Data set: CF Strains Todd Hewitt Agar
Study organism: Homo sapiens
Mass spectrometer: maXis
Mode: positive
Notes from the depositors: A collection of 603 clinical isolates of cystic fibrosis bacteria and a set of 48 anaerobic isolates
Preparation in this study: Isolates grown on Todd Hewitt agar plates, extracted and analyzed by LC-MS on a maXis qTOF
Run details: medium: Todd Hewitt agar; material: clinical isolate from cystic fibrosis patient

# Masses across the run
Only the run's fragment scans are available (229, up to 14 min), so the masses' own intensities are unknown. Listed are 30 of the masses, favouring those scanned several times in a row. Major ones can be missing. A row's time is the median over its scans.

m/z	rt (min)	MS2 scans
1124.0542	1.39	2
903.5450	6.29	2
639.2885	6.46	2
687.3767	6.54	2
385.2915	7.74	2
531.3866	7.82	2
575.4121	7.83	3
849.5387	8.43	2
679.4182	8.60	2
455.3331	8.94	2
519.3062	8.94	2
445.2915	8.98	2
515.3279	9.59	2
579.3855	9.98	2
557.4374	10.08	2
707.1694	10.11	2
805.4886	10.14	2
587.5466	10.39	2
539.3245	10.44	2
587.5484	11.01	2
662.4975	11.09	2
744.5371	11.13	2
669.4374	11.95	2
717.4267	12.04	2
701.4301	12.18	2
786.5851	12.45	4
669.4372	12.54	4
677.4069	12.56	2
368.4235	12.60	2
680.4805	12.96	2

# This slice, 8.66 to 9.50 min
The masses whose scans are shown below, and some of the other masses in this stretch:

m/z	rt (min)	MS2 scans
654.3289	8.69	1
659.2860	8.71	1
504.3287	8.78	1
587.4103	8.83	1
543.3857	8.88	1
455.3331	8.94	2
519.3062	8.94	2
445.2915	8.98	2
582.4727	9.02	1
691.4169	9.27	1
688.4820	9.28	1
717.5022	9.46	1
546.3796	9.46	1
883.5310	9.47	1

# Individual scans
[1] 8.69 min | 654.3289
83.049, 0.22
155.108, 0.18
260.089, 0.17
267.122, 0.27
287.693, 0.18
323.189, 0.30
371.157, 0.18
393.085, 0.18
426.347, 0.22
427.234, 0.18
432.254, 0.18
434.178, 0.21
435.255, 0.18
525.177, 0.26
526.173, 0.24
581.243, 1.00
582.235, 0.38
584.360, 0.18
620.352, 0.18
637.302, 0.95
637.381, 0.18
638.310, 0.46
Precursor loses NH3 to 637.302. Best ion formula, uncertain: C23H49N7NaO13+. Another ion of the same compound would help confirm this.

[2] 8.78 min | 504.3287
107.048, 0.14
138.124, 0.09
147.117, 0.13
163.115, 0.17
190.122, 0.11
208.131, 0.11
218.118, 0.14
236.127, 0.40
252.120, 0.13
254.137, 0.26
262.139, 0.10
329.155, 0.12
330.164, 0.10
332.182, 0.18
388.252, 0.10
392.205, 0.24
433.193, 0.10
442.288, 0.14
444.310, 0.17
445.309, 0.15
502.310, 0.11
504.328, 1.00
Fragments with one fitting formula: 147.117 C11H15+.

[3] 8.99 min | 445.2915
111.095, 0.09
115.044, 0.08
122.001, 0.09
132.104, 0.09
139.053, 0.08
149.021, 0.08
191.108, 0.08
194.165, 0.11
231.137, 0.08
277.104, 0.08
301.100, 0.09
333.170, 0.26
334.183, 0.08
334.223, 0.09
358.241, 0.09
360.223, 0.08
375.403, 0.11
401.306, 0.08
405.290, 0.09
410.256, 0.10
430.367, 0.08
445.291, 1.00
Best ion formula, uncertain: C25H42NaO5+. Another ion of the same compound would help confirm this.

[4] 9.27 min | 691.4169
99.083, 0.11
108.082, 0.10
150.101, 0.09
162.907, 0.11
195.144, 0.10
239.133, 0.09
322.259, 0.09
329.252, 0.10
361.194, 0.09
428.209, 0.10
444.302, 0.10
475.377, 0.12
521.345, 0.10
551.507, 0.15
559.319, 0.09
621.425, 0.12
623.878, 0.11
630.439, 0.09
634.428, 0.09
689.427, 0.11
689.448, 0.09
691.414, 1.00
Best ion formula, uncertain: C40H60NaO8+. Another ion of the same compound would help confirm this.

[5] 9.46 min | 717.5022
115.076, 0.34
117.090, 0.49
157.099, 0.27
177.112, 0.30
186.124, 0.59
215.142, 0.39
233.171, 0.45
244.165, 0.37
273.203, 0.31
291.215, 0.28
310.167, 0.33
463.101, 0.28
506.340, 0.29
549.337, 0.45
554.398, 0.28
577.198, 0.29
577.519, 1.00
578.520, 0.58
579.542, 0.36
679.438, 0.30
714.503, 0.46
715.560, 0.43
Best ion formula, uncertain: C39H74O9P+. This scan alone may not settle the call. Some main peaks are unassigned, so the spectrum may be mixed.

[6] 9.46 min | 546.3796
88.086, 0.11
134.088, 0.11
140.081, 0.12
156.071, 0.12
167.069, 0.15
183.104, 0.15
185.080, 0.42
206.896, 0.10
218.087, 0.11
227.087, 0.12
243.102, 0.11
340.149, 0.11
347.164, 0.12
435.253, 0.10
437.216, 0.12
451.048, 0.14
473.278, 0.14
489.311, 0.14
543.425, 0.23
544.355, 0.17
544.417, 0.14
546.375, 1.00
Fragments with one fitting formula: 88.086 C3H10N3+.

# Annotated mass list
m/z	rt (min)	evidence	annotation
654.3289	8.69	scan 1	tentatively C23H49N7NaO13+
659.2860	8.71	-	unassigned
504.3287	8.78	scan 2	unassigned
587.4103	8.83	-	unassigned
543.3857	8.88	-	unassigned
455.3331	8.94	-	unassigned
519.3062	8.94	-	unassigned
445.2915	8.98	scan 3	tentatively C25H42NaO5+
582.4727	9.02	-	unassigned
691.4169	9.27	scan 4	tentatively C40H60NaO8+
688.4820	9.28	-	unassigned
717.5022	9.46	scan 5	tentatively C39H74O9P+ (the spectrum may be mixed)
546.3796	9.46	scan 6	unassigned
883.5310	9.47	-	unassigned